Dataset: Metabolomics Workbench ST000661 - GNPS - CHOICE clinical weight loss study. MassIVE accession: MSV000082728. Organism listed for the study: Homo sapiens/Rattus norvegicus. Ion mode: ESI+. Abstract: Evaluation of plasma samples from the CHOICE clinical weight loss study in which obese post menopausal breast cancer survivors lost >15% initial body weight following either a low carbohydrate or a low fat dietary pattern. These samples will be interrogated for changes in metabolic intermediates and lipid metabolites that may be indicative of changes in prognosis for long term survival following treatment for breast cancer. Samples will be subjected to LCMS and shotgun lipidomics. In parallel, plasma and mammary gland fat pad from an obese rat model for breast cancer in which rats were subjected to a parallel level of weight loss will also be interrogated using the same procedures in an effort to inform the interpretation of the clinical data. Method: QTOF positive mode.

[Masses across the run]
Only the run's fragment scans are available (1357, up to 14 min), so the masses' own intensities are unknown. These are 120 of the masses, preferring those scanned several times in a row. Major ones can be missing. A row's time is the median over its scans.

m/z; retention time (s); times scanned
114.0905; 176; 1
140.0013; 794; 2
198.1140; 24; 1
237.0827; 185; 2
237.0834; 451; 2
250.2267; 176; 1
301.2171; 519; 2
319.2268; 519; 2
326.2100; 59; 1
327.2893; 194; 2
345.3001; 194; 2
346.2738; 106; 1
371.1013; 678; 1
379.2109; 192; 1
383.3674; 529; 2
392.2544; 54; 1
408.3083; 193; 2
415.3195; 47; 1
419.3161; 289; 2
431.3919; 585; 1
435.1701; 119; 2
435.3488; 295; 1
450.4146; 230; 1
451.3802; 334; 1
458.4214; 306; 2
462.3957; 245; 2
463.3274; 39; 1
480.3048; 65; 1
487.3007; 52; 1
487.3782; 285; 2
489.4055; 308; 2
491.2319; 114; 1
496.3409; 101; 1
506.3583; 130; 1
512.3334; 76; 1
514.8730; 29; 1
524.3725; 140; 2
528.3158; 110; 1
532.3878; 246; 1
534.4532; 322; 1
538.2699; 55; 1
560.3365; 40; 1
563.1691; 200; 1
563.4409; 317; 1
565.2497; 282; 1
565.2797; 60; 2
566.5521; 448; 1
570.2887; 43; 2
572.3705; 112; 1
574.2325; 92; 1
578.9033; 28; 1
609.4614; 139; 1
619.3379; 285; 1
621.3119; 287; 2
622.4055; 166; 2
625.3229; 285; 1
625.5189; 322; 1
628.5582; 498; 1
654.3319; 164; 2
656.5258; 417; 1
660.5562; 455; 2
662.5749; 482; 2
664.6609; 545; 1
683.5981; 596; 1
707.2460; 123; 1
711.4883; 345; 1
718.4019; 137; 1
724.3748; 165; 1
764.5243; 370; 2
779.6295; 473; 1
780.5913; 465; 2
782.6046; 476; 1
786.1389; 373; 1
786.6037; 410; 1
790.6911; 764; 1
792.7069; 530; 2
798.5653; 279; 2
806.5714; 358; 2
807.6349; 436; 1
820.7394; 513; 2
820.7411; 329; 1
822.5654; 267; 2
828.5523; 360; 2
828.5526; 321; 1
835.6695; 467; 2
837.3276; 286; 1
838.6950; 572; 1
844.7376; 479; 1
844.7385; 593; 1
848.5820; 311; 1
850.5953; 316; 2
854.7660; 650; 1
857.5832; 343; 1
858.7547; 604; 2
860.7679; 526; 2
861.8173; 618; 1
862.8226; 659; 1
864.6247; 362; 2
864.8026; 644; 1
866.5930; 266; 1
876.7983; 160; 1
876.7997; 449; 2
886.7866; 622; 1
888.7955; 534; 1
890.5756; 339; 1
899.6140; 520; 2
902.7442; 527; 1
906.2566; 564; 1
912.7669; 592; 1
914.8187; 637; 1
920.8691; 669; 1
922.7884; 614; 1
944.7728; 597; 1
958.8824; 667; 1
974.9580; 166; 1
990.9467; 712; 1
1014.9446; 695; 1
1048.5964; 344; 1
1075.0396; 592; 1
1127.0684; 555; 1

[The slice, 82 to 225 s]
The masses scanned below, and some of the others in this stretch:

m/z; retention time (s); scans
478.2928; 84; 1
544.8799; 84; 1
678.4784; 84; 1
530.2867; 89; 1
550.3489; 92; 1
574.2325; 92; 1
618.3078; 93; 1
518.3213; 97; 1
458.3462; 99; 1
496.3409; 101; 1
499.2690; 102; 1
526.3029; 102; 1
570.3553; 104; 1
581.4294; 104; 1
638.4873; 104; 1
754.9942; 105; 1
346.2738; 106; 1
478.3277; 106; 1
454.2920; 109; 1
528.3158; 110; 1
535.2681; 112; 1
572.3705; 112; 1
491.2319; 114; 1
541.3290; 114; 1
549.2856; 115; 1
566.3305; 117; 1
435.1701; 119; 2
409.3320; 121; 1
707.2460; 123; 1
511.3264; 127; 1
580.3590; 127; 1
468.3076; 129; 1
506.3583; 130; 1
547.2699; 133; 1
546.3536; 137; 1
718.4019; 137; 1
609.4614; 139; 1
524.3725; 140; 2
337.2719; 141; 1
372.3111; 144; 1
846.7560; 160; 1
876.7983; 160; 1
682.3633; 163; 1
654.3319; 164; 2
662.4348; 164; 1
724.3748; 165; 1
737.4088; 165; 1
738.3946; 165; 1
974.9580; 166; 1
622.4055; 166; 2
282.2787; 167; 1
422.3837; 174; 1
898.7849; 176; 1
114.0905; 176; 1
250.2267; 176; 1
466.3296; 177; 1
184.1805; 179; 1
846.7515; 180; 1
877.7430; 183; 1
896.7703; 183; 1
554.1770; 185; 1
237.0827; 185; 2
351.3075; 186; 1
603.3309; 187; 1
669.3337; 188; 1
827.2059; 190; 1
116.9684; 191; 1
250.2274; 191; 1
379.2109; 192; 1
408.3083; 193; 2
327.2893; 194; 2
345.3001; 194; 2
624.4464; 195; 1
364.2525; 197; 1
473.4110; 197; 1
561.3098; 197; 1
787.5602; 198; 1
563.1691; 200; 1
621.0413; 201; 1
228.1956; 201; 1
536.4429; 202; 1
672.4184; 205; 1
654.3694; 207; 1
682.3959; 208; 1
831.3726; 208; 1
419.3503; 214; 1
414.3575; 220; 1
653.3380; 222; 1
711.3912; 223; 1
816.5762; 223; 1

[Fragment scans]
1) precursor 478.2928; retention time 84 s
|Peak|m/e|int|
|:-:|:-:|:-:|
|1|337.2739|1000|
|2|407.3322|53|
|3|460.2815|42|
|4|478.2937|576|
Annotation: Tentative composition C23H45NO7P+. (p = 0.90). Class: Glycerophospholipids.
Annotated peaks: 478.2937 C23H45NO7P+ (precursor); 460.2815 C23H43NO6P+; 337.2739 C21H37O3+

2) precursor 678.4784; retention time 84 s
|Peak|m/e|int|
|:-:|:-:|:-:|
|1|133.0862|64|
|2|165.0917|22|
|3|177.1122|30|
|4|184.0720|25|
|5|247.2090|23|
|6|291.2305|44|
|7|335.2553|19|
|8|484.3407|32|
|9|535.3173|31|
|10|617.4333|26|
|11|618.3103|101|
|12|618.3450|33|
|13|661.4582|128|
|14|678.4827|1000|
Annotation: [M+NH4]+ of C35H64O11; a weak lead is CCCCCCCCCc1ccc(OCCOCCOCCOCCOCCOCCOCCOCCOCCOCCO)cc1 or something close to it.

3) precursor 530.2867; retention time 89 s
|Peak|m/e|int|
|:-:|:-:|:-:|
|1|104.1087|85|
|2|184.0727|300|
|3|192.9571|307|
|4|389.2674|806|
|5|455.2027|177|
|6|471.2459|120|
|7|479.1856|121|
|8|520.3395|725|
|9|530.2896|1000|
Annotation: Tentative composition C26H45NO8P+. A better scan would help confirm this.

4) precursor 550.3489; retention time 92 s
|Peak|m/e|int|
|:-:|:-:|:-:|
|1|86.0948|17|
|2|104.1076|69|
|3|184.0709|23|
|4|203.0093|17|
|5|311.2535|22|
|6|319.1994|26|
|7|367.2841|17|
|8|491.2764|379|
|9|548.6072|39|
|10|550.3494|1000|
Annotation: Mass differences fit C3H9N to 491.2764. Fragments with one fitting formula: 104.1076 C5H14NO+. No confident formula. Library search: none.

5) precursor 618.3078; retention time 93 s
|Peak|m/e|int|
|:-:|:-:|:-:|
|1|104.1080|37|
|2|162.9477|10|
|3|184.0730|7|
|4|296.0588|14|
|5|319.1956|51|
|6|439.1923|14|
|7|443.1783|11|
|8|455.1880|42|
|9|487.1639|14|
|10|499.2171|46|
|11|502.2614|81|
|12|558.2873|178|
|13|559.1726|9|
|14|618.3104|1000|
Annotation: Mass differences fit C2H4O2 to 558.2873. Fragments with one fitting formula: 104.1080 C5H14NO+. No confident formula. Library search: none.

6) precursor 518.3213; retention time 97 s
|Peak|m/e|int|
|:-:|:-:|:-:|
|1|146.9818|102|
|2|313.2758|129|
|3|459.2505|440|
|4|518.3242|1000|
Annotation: The ion is C24H50NNaO7P+. (p = 1.00). Class: Glycerophospholipids.
Annotated peaks: 518.3242 C24H50NNaO7P+ (precursor); 459.2505 C21H41NaO7P+; 313.2758 C19H37O3+; 146.9818 C2H5NaO4P+

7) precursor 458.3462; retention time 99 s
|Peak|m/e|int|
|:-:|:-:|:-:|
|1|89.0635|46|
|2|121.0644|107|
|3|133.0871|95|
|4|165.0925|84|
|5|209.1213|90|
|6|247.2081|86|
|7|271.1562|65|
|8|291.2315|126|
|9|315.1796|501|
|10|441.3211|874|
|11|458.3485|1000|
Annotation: Likely formula C25H44O6 ([M+NH4]+, ion C25H48NO6+). (p = 0.99). Class: Benzene and substituted derivatives.
Chance of each structure for C25H44O6 [M+NH4]+: CCCCCCC(C)(C)c1ccc(OCCOCCOCCOCCOCCO)cc1 0.50; CCCCCCCCCc1ccc(OCCOCCOCCOCCOCCO)cc1 0.06; CCC(C)CCC(CC)c1ccc(OCCOCCOCCOCCOCCO)cc1 0.04; CCCCCC(C)(CC)c1ccc(OCCOCCOCCOCCOCCO)cc1 0.04; other 0.36
Annotated peaks: 458.3485 C25H48NO6+ (precursor); 441.3211 C25H45O6+; 315.1796 C16H27O6+; 271.1562 C14H23O5+; 247.2081 C17H27O+; 209.1213 C15H15N+•; 165.0925 C10H13O2+; 121.0644 C8H9O+

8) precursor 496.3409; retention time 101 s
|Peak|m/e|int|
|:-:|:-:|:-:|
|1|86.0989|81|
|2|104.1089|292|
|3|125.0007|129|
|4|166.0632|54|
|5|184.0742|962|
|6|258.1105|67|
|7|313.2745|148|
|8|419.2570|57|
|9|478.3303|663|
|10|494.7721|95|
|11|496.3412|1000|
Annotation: [M+H]+ of LPC 16:0, C24H50NO7P; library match, given at the level the spectrum supports. Branching and the place of the chain on the backbone are not determined. Class: lysophosphatidylcholine.
Annotated peaks: 496.3412 C24H51NO7P+ (precursor); 478.3303 C24H49NO6P+; 419.2570 C21H40O6P+; 313.2745 C19H37O3+; 258.1105 C8H21NO6P+; 184.0742 C5H15NO4P+; 166.0632 C5H13NO3P+; 125.0007 C2H6O4P+

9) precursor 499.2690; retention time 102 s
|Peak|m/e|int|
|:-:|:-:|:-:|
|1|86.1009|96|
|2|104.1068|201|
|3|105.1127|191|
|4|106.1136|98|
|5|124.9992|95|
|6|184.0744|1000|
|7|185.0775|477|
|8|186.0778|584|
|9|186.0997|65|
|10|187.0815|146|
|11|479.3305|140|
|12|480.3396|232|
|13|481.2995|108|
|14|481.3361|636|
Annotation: Fragments with one fitting formula: 105.1127 C3H13N4+, 104.1068 C5H14NO+. No confident formula. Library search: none.

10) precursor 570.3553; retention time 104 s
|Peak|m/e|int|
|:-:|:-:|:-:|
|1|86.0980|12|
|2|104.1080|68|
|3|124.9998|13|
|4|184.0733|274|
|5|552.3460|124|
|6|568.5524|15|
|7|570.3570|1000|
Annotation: Lipid: LPC 22:5 (C30H52NO7P, [M+H]+). The chain is known only by its carbons and double bonds.
Annotated peaks: 570.3570 C30H53NO7P+ (precursor); 552.3460 C30H51NO6P+; 184.0733 C5H15NO4P+; 124.9998 C2H6O4P+; 104.1080 C5H14NO+

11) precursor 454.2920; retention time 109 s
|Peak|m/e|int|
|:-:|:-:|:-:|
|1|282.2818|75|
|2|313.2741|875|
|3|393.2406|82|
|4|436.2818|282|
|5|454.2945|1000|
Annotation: Fragments are those of a lysophosphatidylethanolamine. Mass fits LPE 16:0, C21H44NO7P, as [M+H]+.
Annotated peaks: 454.2945 C21H45NO7P+ (precursor); 436.2818 C21H43NO6P+; 393.2406 C19H38O6P+; 313.2741 C19H37O3+; 282.2818 C18H36NO+

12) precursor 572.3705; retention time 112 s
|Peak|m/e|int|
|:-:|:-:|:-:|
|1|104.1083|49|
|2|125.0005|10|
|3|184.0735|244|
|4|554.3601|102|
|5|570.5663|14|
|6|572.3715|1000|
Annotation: lysophosphatidylcholine; LPC 22:4; C30H54NO7P; [M+H]+. The chain is known only by its carbons and double bonds.
Annotated peaks: 572.3715 C30H55NO7P+ (precursor); 554.3601 C30H53NO6P+; 184.0735 C5H15NO4P+; 125.0005 C2H6O4P+; 104.1083 C5H14NO+

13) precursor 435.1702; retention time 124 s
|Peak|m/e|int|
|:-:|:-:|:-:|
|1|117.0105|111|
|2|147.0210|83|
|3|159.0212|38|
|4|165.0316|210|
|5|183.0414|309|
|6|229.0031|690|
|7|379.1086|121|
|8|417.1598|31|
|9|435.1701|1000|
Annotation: Likely formula C19H32O7P2 ([M+H]+, ion C19H33O7P2+). (p = 0.95). Class: Benzene and substituted derivatives.
Chance of each structure for C19H32O7P2 [M+H]+: CC(C)(C)c1ccc(OP2OCC(CO)(COP(O)O)CO2)c(C(C)(C)C)c1 (in silico) 0.20; other 0.80
Annotated peaks: 435.1701 C19H33O7P2+ (precursor); 417.1598 C19H31O6P2+; 379.1086 C15H25O7P2+; 229.0031 C5H11O6P2+; 165.0316 C5H10O4P+; 159.0212 C6H8O3P+; 147.0210 C5H8O3P+

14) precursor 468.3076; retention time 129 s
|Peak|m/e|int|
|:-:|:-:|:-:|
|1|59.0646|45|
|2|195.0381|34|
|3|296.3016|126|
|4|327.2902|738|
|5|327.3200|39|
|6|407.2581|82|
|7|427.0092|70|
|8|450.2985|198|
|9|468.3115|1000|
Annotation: [M+H]+ of LPE 17:0, C22H46NO7P (rule-based lipid annotation). The spectrum gives chain length, not branching or attachment site.
Annotated peaks: 468.3115 C22H47NO7P+ (precursor); 450.2985 C22H45NO6P+; 407.2581 C20H40O6P+; 327.2902 C20H39O3+

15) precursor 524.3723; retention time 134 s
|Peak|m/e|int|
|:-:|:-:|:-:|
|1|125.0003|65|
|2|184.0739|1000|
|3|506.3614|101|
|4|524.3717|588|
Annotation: The ion is C26H55NO7P+. (p = 1.00). Class: Glycerophospholipids.
Annotated peaks: 524.3717 C26H55NO7P+ (precursor); 506.3614 C26H53NO6P+; 184.0739 C5H15NO4P+; 125.0003 C2H6O4P+

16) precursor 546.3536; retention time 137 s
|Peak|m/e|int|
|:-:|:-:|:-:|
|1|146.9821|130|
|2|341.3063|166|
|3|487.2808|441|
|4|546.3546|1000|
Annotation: Likely the lipid LPC 18:0 (C26H54NO7P, [M+Na]+). (p = 0.74).
Annotated peaks: 546.3546 C26H54NNaO7P+ (precursor); 487.2808 C23H45NaO7P+; 341.3063 C21H41O3+; 146.9821 C2H5NaO4P+

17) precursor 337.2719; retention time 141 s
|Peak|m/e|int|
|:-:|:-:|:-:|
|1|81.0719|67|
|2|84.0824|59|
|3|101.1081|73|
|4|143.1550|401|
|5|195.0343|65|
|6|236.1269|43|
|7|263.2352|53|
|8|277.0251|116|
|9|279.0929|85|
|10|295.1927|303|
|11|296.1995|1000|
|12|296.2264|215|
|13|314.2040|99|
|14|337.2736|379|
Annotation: Fragments with one fitting formula: 143.1550 C8H19N2+, 101.1081 C5H13N2+. No confident formula. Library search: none.

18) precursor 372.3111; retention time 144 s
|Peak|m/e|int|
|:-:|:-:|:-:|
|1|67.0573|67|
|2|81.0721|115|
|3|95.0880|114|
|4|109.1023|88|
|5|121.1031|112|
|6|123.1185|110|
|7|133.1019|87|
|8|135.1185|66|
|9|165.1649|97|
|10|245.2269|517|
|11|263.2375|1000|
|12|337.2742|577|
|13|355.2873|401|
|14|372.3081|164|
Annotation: The ion is C21H42NO4+. (p = 1.00). Class: Fatty Acyls.
Annotated peaks: 372.3081 C21H42NO4+ (precursor); 355.2873 C21H39O4+; 337.2742 C21H37O3+; 263.2375 C18H31O+; 245.2269 C18H29+; 165.1649 C12H21+; 133.1019 C10H13+; 109.1023 C8H13+

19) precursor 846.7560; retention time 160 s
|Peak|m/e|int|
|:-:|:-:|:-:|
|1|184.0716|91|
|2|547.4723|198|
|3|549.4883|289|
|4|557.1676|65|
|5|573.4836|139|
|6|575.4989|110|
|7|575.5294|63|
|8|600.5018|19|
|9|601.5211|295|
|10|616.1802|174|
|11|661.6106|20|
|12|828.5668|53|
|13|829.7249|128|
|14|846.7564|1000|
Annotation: Precursor ion composition C53H100NO6+; no structure assigned.
Annotated peaks: 846.7564 C53H100NO6+ (precursor); 829.7249 C53H97O6+; 661.6106 C43H81O4+; 601.5211 C39H69O4+; 549.4883 C35H65O4+; 547.4723 C35H63O4+

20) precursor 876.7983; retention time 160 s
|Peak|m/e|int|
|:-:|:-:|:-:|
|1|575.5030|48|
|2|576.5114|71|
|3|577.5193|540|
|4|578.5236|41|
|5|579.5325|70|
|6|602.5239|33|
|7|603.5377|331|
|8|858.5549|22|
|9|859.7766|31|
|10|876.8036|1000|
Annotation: Lipid: TG 52:2 (C55H102O6, [M+NH4]+). Sum composition; the individual chains are not resolved.
Annotated peaks: 876.8036 C55H106NO6+ (precursor); 859.7766 C55H103O6+; 603.5377 C39H71O4+; 579.5325 C37H71O4+; 577.5193 C37H69O4+; 576.5114 C37H68O4+•; 575.5030 C37H67O4+

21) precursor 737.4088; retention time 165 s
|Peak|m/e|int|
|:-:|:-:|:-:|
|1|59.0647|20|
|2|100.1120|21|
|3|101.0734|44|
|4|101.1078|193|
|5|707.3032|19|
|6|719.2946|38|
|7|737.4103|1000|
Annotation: Fragments with one fitting formula: 101.1078 C5H13N2+, 100.1120 C6H14N+. No confident formula. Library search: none.

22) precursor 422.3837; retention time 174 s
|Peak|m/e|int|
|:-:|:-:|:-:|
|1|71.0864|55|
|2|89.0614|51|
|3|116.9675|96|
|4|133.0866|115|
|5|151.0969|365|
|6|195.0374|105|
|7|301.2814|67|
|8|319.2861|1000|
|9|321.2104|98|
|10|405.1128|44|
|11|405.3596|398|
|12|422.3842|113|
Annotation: Likely formula C23H48O5 ([M+NH4]+, ion C23H52NO5+). (p = 0.96).
Annotated peaks: 422.3842 C23H52NO5+ (precursor); 405.3596 C23H49O5+; 319.2861 C18H39O4+; 151.0969 C6H15O4+; 71.0864 C5H11+

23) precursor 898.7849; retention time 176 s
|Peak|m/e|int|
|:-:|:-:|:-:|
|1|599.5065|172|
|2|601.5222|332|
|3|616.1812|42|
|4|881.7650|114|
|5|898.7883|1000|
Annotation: [M+NH4]+ of TG 54:5, C57H100O6 (rule-based lipid annotation).
Annotated peaks: 898.7883 C57H104NO6+ (precursor); 881.7650 C57H101O6+; 601.5222 C39H69O4+; 599.5065 C39H67O4+

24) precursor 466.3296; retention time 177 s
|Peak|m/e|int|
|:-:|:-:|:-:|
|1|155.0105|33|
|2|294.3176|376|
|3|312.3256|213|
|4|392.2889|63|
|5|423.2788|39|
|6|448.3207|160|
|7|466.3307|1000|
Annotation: Likely formula C23H48NO6P ([M+H]+, ion C23H49NO6P+). (p = 0.98). Class: Glycerophospholipids.
Annotated peaks: 466.3307 C23H49NO6P+ (precursor); 448.3207 C23H47NO5P+; 312.3256 C20H42NO+; 294.3176 C20H40N+; 155.0105 C3H8O5P+

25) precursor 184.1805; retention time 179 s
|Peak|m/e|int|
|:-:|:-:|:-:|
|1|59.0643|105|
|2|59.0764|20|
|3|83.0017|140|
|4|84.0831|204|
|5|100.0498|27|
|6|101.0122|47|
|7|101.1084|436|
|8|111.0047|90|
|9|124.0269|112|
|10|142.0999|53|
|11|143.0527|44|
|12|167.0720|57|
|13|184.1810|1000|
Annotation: Tentative composition C10H22N3+. The call may need more than this one scan.

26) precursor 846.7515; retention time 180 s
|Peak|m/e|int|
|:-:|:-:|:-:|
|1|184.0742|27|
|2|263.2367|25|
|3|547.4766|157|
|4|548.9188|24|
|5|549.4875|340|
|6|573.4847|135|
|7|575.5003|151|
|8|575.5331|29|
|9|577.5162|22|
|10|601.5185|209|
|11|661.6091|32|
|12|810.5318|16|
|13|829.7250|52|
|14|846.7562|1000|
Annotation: Lipid: TG 50:3 (C53H96O6, [M+NH4]+). Only the total of carbons and double bonds is known.
Annotated peaks: 846.7562 C53H100NO6+ (precursor); 829.7250 C53H97O6+; 601.5185 C39H69O4+; 549.4875 C35H65O4+; 547.4766 C35H63O4+; 263.2367 C18H31O+

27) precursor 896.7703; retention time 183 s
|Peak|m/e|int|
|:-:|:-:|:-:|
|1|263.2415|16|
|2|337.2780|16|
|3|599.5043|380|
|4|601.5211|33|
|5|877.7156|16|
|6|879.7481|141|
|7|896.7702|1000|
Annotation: Lipid: TG 54:6 (C57H98O6, [M+NH4]+).
Annotated peaks: 896.7702 C57H102NO6+ (precursor); 879.7481 C57H99O6+; 601.5211 C39H69O4+; 599.5043 C39H67O4+

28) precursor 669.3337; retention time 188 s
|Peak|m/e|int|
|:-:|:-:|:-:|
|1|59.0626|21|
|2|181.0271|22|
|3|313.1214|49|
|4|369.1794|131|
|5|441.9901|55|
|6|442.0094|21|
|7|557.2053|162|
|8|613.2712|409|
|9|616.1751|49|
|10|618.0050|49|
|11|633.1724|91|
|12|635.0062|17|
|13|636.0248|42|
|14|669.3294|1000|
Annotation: Mass differences fit C4H8 to 613.2712. Tentative formulas, best first: C41H46N2NaO5+, score 0.14. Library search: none.

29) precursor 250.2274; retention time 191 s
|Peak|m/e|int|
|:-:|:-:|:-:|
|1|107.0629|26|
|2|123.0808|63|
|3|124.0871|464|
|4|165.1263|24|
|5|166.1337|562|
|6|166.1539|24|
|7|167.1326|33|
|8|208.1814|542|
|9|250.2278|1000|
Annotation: Likely formula C15H27N3 ([M+H]+, ion C15H28N3+). (p = 0.87).
Annotated peaks: 250.2278 C15H28N3+ (precursor); 208.1814 C12H22N3+; 166.1337 C9H16N3+; 124.0871 C6H10N3+

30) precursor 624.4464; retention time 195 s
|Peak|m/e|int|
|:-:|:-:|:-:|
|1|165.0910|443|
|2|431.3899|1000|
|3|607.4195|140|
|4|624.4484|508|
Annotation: Likely formula C35H58O8 ([M+NH4]+, ion C35H62NO8+). (p = 1.00). Class: Prenol lipids.
Chance of each structure for C35H58O8 [M+NH4]+: Cc1c(C)c2c(c(C)c1OC1OC(C(=O)O)C(O)C(O)C1O)CCC(C)(CCCC(C)CCCC(C)CCCC(C)C)O2 (in silico) 0.23; other 0.77
Annotated peaks: 624.4484 C35H62NO8+ (precursor); 607.4195 C35H59O8+; 431.3899 C29H51O2+; 165.0910 C10H13O2+

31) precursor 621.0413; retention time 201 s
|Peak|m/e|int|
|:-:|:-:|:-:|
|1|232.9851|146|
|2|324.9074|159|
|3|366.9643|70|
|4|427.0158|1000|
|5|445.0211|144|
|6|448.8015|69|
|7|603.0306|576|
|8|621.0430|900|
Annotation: Mass differences fit H2O to 603.0306. Tentative formulas, best first: C22H23O17P2+, score 0.36. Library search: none.

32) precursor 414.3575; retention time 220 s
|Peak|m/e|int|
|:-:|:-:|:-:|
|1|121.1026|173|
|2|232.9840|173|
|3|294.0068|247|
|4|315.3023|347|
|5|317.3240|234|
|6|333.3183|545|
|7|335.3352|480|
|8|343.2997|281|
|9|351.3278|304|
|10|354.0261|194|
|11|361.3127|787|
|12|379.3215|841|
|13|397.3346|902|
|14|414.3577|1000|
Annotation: Likely formula C24H44O4 ([M+NH4]+, ion C24H48NO4+). (p = 0.95).
Annotated peaks: 414.3577 C24H48NO4+ (precursor); 397.3346 C24H45O4+; 379.3215 C24H43O3+; 361.3127 C24H41O2+; 351.3278 C23H43O2+; 343.2997 C24H39O+; 333.3183 C23H41O+; 121.1026 C9H13+

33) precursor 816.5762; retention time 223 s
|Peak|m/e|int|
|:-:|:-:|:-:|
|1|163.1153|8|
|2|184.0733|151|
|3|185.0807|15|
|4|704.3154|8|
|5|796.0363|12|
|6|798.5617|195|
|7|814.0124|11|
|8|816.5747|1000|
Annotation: Tentative composition C44H83NO10P+. The call may need more than this one scan. (p = 0.78).
Annotated peaks: 816.5747 C44H83NO10P+ (precursor); 798.5617 C44H81NO9P+; 185.0807 C9H13O4+; 184.0733 C5H15NO4P+

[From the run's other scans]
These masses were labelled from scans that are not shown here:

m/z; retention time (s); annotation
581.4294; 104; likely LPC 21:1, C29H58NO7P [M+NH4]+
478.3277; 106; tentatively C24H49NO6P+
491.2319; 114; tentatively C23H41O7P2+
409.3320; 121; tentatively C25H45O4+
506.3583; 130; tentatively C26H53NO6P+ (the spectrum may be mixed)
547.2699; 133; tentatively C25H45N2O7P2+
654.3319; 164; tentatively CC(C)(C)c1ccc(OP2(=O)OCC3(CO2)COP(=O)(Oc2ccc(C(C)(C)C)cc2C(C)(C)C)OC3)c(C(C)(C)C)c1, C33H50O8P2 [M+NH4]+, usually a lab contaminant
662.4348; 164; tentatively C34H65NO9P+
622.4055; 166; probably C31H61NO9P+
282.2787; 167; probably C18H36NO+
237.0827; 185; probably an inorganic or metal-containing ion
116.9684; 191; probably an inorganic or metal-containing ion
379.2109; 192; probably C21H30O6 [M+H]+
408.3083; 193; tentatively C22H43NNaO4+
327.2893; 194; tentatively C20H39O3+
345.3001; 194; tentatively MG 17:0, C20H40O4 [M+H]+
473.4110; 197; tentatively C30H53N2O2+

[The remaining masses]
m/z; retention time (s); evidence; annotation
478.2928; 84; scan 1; tentatively C23H45NO7P+
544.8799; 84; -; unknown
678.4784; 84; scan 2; tentatively CCCCCCCCCc1ccc(OCCOCCOCCOCCOCCOCCOCCOCCOCCOCCO)cc1 or an isomer, C35H64O11 [M+NH4]+, usually a lab contaminant
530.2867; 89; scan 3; tentatively C26H45NO8P+
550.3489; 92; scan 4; unknown
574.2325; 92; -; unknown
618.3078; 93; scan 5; unknown
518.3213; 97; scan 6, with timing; probably [M+Na]+ of the molecule that gives 496.3409 (putatively LPC 16:0)
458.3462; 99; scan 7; probably C25H44O6 [M+NH4]+
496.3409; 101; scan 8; putatively LPC 16:0, C24H50NO7P [M+H]+
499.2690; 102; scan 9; unknown
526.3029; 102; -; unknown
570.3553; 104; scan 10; LPC 22:5, C30H52NO7P [M+H]+
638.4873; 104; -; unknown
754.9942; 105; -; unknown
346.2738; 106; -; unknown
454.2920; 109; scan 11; LPE 16:0, C21H44NO7P [M+H]+
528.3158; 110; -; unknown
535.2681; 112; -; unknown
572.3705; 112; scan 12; LPC 22:4, C30H54NO7P [M+H]+
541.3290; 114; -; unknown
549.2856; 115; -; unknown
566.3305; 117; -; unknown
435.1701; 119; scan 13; probably C19H32O7P2 [M+H]+
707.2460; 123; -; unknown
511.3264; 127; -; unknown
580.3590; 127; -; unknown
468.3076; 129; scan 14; LPE 17:0, C22H46NO7P [M+H]+
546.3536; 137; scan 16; likely LPC 18:0, C26H54NO7P [M+Na]+
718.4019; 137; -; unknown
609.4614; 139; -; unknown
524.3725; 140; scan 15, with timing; probably [M+H]+ of the molecule that gives 546.3536 (likely LPC 18:0)
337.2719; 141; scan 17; unknown
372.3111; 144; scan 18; C21H42NO4+
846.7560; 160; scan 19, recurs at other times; C53H100NO6+ (perhaps background, or a peak's tail)
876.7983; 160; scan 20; TG 52:2, C55H102O6 [M+NH4]+
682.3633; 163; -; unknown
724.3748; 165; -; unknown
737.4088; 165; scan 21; unknown
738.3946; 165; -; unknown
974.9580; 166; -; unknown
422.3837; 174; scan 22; probably C23H48O5 [M+NH4]+
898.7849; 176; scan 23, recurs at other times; TG 54:5, C57H100O6 [M+NH4]+ (perhaps background, or a peak's tail)
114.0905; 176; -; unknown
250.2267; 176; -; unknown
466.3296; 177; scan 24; probably C23H48NO6P [M+H]+
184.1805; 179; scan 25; tentatively C10H22N3+
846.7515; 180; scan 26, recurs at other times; TG 50:3, C53H96O6 [M+NH4]+ (perhaps background, or a peak's tail)
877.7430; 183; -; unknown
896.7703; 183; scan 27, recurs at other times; TG 54:6, C57H98O6 [M+NH4]+ (perhaps background, or a peak's tail)
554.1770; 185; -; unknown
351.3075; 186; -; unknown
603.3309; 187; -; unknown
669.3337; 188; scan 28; unknown
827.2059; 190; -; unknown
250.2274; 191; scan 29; probably C15H27N3 [M+H]+
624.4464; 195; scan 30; probably C35H58O8 [M+NH4]+
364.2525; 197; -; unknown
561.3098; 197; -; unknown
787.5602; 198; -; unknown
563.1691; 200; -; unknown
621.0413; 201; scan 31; unknown
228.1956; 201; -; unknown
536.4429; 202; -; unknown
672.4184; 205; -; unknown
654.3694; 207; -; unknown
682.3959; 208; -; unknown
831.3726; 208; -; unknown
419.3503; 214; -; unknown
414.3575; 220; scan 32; probably C24H44O4 [M+NH4]+
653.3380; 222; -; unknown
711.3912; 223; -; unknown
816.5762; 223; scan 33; tentatively C44H83NO10P+

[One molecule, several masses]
- At 101 s, 2 masses probably come from one molecule, putatively LPC 16:0 (C24H50NO7P): 496.3409 [M+H]+ and 518.3213 [M+Na]+.
- At 137 s, 2 masses probably come from one molecule, likely LPC 18:0 (C26H54NO7P): 546.3536 [M+Na]+ and 524.3725 [M+H]+.